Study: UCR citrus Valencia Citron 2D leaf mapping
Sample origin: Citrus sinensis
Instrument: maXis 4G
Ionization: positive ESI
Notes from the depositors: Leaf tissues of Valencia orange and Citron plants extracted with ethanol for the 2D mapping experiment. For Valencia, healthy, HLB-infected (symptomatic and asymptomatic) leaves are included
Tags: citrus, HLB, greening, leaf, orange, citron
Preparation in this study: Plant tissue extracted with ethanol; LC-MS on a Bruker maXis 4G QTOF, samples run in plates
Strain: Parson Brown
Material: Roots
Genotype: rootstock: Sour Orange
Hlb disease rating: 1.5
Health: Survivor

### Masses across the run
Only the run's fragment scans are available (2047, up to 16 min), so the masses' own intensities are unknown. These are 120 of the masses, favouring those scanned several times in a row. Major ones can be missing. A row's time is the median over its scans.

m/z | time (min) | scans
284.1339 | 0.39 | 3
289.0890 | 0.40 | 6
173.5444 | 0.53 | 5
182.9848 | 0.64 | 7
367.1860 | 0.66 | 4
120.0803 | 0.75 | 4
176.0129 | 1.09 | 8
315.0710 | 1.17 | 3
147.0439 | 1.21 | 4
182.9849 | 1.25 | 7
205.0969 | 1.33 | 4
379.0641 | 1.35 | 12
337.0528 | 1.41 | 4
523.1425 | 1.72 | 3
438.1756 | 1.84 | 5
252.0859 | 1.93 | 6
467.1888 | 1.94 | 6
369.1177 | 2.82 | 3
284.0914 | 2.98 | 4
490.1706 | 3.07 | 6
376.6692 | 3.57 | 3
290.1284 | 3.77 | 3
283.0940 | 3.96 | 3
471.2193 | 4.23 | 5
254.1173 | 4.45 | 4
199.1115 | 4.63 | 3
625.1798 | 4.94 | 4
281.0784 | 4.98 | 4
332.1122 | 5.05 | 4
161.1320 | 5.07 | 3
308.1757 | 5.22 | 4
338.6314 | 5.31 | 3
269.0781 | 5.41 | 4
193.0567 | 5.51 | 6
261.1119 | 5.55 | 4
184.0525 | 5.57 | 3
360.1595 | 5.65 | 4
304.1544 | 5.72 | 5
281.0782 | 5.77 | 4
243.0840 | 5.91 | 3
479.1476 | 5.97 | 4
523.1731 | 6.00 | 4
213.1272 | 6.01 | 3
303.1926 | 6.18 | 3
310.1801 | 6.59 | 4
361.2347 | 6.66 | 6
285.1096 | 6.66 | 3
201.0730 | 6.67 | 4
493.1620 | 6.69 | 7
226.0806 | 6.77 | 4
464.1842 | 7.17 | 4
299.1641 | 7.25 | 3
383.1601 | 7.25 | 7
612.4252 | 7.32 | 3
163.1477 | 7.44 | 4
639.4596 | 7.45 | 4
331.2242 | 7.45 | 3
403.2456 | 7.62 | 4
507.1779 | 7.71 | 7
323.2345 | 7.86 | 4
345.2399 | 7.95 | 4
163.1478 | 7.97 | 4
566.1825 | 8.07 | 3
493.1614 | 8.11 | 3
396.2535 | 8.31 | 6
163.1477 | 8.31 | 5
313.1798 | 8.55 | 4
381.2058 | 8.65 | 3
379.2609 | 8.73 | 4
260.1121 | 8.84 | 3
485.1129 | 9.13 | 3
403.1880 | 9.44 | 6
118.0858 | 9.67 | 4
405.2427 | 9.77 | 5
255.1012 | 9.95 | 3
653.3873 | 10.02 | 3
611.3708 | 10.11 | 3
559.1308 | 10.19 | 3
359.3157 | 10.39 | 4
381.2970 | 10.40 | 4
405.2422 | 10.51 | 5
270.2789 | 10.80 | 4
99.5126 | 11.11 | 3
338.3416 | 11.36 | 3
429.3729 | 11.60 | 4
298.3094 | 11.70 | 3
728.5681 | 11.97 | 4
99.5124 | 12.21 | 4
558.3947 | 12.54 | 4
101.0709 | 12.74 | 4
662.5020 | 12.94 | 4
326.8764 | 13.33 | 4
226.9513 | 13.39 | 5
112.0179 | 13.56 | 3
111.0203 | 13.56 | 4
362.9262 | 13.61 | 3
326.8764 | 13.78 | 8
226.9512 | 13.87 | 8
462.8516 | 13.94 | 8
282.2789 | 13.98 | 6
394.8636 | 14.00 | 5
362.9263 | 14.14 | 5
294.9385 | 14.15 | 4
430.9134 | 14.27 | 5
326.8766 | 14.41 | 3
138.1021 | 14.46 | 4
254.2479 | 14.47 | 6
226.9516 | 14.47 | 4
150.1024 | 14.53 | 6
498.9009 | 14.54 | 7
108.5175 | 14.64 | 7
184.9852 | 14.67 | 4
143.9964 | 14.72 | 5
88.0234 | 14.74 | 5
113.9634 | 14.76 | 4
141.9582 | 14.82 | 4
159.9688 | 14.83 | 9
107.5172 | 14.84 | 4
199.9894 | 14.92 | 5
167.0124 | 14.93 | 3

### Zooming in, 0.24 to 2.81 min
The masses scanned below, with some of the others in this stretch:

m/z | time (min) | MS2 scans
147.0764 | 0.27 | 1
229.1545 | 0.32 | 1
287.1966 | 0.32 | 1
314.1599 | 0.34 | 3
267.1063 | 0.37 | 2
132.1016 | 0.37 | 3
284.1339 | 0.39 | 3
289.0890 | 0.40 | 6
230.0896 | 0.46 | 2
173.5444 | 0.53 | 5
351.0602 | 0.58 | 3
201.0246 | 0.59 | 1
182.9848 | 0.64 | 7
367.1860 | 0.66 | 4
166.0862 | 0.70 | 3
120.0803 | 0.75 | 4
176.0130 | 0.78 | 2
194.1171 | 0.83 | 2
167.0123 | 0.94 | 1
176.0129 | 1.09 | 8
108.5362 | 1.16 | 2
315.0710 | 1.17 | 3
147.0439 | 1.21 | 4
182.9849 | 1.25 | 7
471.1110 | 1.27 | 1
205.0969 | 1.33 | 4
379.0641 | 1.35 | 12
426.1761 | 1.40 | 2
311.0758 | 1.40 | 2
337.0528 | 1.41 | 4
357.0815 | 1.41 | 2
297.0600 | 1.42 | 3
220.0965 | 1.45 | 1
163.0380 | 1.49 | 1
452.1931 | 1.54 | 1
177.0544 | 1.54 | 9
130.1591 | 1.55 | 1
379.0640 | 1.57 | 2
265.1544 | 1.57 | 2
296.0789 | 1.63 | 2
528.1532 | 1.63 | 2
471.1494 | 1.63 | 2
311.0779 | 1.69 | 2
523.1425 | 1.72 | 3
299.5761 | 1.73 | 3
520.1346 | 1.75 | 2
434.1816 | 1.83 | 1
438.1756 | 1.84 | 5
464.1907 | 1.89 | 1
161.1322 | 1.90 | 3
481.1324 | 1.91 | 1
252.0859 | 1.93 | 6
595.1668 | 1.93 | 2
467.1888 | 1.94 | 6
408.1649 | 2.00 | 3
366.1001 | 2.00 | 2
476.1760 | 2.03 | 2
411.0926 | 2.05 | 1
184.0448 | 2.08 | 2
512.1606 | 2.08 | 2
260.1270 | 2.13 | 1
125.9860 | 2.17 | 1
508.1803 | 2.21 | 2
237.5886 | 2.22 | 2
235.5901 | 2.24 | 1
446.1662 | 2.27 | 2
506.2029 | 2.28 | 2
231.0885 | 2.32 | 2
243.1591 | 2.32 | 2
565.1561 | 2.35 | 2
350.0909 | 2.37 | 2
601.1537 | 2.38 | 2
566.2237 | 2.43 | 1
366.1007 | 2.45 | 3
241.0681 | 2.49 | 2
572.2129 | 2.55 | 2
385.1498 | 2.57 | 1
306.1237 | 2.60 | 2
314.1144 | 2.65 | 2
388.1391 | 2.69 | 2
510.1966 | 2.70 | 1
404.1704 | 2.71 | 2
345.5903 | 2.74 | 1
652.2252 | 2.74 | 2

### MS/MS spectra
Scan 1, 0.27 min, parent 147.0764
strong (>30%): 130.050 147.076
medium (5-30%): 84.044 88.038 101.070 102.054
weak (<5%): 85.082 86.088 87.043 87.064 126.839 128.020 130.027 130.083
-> Likely Glutamine, NC(=O)CCC(N)C(=O)O (C5H10N2O3, [M+H]+). Likely class: Carboxylic acids and derivatives.
Ranked candidates for C5H10N2O3 [M+H]+:
Glutamine, NC(=O)CCC(N)C(=O)O: 87%
something else: 13%
Annotated peaks:
84.044: C4H6NO+
88.038: C3H6NO2+
101.070: C4H9N2O+
102.054: C4H8NO2+
130.050: C5H8NO3+
147.076: precursor

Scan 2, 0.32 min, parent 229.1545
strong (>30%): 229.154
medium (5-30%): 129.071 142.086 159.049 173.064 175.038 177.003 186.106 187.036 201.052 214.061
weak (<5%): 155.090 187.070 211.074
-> Best ion formula, uncertain: C11H21N2O3+. A better scan would help confirm this.

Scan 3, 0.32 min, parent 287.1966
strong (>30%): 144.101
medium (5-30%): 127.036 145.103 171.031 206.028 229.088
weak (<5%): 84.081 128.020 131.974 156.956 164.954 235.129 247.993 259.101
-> Best ion formula, uncertain: C14H27N2O4+.
Annotated peaks:
144.101: C7H14NO2+

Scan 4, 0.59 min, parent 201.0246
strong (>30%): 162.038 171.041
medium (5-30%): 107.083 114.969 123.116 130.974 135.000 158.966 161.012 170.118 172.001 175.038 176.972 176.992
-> Unknown.

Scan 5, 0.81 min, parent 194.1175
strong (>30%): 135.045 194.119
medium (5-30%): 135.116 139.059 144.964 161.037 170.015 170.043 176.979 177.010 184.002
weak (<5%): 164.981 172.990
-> Losses from the precursor: C3H9N to 135.045. Low-mass fragments fit 135.116 C10H15+.

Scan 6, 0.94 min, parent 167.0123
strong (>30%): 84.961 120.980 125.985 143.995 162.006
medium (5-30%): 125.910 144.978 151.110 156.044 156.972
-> Likely inorganic or metal-containing ion.

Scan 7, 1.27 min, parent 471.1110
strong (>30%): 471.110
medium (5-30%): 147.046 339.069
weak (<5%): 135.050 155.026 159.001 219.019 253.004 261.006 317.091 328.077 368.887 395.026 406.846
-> Best ion formula, uncertain: C18H24NaO13+. Another ion of the same compound would help confirm this.

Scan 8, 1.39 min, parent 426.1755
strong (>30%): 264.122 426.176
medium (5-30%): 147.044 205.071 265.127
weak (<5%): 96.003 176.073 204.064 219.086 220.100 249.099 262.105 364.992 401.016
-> Ion C20H28NO9+, likely [M+H]+ of C20H27NO9; structure open.
Annotated peaks:
147.044: C9H7O2+
205.071: C8H13O6+
264.122: C14H18NO4+
426.176: precursor

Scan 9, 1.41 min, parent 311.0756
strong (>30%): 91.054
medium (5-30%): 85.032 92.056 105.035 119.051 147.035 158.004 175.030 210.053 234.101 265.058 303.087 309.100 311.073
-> Best ion formula, uncertain: C14H15O8+.
Annotated peaks:
91.054: C7H7+
311.073: precursor

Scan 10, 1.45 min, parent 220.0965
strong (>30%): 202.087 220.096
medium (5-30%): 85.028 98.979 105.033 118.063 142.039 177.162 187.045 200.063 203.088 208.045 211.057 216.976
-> The ion is C12H14NO3+.

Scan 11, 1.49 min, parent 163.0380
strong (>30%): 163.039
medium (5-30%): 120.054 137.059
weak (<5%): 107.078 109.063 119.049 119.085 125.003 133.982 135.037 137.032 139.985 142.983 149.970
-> Losses from the precursor: CO2 to 119.049.

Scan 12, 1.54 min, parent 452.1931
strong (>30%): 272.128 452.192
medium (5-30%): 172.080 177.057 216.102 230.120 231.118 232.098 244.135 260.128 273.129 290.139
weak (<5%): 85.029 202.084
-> Best ion formula, uncertain: C22H30NO9+. A better scan would help confirm this.

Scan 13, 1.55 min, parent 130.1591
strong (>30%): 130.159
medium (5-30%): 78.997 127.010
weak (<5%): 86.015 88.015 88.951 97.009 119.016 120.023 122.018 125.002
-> Best ion formula, uncertain: C8H20N+.

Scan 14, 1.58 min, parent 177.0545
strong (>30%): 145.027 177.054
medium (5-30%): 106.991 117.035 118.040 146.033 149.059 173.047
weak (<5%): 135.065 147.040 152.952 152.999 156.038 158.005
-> Ion C10H9O3+, likely [M+H]+ of C10H8O3; structure open.

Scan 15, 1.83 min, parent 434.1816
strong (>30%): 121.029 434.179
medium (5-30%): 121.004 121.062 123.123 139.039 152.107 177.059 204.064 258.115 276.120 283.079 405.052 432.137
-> Low-mass fragments fit 152.107 C9H14NO+, 139.039 C7H7O3+.

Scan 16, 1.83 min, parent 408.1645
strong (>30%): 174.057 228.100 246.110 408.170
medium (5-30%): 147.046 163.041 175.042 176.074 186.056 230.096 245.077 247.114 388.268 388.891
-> Losses from the precursor: C6H12O6 to 228.100.

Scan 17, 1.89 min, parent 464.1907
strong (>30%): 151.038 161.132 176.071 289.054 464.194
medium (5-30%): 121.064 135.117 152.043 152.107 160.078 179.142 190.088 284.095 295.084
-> Low-mass fragments fit 161.132 C12H17+, 152.107 C9H14NO+, 135.117 C10H15+.

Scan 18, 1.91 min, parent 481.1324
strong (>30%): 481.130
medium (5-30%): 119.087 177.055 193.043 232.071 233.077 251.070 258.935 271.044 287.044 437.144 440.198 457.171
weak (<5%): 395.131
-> Best ion formula, uncertain: C22H25O12+. A better scan would help confirm this.

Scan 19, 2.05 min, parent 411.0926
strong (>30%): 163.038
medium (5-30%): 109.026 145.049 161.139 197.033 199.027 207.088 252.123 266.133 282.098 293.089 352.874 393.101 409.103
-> Low-mass fragments fit 161.139 C6H17N4O+.

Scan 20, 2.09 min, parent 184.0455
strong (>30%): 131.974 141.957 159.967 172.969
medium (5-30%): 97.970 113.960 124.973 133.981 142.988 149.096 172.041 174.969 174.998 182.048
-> Losses from the precursor: C3H9N to 124.973.

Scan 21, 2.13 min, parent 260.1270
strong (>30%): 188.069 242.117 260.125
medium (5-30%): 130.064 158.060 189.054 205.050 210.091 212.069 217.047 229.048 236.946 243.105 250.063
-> Tentative formulas, best first: C15H18NO3+, score 0.88. The first would be C15H17NO3 as [M+H]+. If C15H18NO3+: fragments: 242.117 C15H16NO2+, 212.069 C13H10NO2+, 210.091 C14H12NO+, 189.054 C11H9O3+, 188.069 C11H10NO2+, 158.060 C10H8NO+. Losses from the precursor: H2O to 242.117.

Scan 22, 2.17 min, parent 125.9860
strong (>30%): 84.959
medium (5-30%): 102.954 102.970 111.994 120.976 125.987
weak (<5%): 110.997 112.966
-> Reads as calcium adduct ion (CaC3H4NO2+).

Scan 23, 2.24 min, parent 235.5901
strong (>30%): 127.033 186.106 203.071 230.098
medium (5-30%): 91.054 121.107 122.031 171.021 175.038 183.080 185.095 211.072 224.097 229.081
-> Not annotated.

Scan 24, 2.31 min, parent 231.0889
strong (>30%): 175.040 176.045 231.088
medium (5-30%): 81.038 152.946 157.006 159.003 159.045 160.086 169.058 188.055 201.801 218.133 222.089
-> Not annotated.

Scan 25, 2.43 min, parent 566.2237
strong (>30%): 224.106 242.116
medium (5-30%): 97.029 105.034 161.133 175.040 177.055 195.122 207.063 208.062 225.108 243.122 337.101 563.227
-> Best ion formula, uncertain: C27H36NO12+.
Annotated peaks:
105.034: C7H5O+
177.055: C10H9O3+
195.122: C8H19O5+
224.106: C15H14NO+
242.116: C15H16NO2+
337.101: C12H19NO10+•

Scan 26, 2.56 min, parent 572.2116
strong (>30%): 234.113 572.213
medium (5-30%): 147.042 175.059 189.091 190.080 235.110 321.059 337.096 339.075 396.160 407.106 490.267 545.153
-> Best ion formula, uncertain: C29H34NO11+. A better scan would help confirm this.

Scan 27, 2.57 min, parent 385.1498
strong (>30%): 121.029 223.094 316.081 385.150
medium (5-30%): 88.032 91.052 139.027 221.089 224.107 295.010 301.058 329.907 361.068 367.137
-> Best ion formula, uncertain: C18H25O9+. A better scan would help confirm this.

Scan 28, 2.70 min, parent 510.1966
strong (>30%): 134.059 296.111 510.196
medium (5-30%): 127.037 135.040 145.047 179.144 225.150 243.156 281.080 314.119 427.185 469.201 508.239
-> Best ion formula, uncertain: C24H32NO11+.
Annotated peaks:
134.059: C8H8NO+
225.150: C16H19N+•
296.111: C14H18NO6+
510.196: precursor

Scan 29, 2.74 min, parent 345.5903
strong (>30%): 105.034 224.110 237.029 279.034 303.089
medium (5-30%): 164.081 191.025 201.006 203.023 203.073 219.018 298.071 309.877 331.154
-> Unknown.

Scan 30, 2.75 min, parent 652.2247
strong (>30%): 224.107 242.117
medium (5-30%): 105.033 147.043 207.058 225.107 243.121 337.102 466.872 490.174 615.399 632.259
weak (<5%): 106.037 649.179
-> Best ion formula, uncertain: C30H38NO15+.
Annotated peaks:
105.033: C7H5O+
147.043: C9H7O2+
224.107: C15H14NO+
242.117: C15H16NO2+

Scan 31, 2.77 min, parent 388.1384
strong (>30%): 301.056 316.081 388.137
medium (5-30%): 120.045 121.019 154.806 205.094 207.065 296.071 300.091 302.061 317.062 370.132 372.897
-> Ion C20H22NO7+, likely [M+H]+ of C20H21NO7; structure open. Likely class: Quinolines and derivatives.
Ranked candidates for C20H21NO7 [M+H]+:
Dihydroxycitracridone I, COc1c(O)ccc2c(=O)c3c(O)cc4c(c3n(C)c12)C(O)C(O)C(C)(C)O4: 10%
COc1c(O)c2c(c3c(=O)c4cc(O)cc(O)c4n(C)c13)OC(C)(C)C(O)C2 (in silico): 4%
something else: 86%
Annotated peaks:
207.065: C11H11O4+
301.056: C15H11NO6+•
316.081: C16H14NO6+

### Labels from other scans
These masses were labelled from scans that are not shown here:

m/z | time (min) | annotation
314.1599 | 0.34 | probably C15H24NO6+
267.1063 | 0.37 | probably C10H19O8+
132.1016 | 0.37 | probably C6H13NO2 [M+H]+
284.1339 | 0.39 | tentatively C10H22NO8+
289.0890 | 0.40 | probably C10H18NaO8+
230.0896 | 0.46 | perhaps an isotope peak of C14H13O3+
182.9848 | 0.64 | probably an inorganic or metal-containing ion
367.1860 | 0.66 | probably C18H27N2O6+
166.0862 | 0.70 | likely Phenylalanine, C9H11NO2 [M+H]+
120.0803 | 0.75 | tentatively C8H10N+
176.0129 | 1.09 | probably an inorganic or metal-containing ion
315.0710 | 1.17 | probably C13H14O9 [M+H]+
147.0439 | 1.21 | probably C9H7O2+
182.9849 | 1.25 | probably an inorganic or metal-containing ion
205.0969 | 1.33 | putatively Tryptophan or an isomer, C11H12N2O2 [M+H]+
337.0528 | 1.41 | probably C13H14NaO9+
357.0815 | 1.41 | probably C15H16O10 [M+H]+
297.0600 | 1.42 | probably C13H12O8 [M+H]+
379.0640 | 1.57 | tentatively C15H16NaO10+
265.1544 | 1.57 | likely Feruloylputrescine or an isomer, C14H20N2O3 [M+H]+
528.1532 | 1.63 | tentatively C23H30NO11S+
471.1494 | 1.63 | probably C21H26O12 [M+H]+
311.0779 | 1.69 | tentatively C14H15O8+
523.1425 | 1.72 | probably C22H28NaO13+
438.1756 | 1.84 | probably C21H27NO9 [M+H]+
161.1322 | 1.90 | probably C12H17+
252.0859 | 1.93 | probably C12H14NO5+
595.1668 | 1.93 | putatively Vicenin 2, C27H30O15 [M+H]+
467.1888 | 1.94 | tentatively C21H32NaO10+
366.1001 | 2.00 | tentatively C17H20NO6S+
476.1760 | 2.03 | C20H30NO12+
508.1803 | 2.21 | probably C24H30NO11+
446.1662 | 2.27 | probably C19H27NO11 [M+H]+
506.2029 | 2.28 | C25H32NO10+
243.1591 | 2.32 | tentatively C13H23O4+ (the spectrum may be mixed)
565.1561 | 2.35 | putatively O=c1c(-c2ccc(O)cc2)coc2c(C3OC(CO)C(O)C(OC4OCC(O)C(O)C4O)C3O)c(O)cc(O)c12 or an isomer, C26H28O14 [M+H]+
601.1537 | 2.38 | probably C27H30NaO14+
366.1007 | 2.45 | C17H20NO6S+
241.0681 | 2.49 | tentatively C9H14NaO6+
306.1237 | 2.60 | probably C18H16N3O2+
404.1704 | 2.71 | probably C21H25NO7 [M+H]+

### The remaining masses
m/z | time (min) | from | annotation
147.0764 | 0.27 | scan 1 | likely Glutamine, C5H10N2O3 [M+H]+
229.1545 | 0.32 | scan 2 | tentatively C11H21N2O3+
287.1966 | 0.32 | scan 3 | tentatively C14H27N2O4+
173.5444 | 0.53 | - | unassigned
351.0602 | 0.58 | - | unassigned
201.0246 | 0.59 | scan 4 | unassigned
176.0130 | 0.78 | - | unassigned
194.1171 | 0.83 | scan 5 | unassigned
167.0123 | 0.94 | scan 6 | probably an inorganic or metal-containing ion
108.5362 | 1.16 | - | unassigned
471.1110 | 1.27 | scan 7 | tentatively C18H24NaO13+
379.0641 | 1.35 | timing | probably [M+Na]+ of the molecule that gives 357.0815 (C15H16O10)
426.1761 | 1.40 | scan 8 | probably C20H27NO9 [M+H]+
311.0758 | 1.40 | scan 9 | tentatively C14H15O8+
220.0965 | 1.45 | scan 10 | probably C12H14NO3+
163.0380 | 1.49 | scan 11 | unassigned
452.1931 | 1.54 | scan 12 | tentatively C22H30NO9+
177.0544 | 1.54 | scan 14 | probably C10H8O3 [M+H]+
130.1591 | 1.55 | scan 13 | tentatively C8H20N+
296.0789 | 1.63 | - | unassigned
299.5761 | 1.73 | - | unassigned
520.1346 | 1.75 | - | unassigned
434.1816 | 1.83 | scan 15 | unassigned
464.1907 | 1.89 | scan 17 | unassigned
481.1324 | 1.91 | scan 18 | tentatively C22H25O12+
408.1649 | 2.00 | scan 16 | unassigned
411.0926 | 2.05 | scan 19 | unassigned
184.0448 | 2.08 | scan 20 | unassigned
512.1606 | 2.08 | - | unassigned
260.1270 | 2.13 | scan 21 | unassigned
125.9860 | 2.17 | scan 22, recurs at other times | probably a calcium adduct ion (perhaps background, or a peak's tail)
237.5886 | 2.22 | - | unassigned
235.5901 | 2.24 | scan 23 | unassigned
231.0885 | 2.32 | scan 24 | unassigned
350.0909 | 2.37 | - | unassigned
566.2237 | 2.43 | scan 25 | tentatively C27H36NO12+
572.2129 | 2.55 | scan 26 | tentatively C29H34NO11+
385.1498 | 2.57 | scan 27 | tentatively C18H25O9+
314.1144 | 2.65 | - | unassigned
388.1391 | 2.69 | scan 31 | probably C20H21NO7 [M+H]+
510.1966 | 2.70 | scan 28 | tentatively C24H32NO11+
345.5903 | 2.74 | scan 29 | unassigned
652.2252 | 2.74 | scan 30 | tentatively C30H38NO15+

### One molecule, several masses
- At 1.41 min, 2 masses probably come from one molecule, C15H16O10: 357.0815 [M+H]+ and 379.0641 [M+Na]+.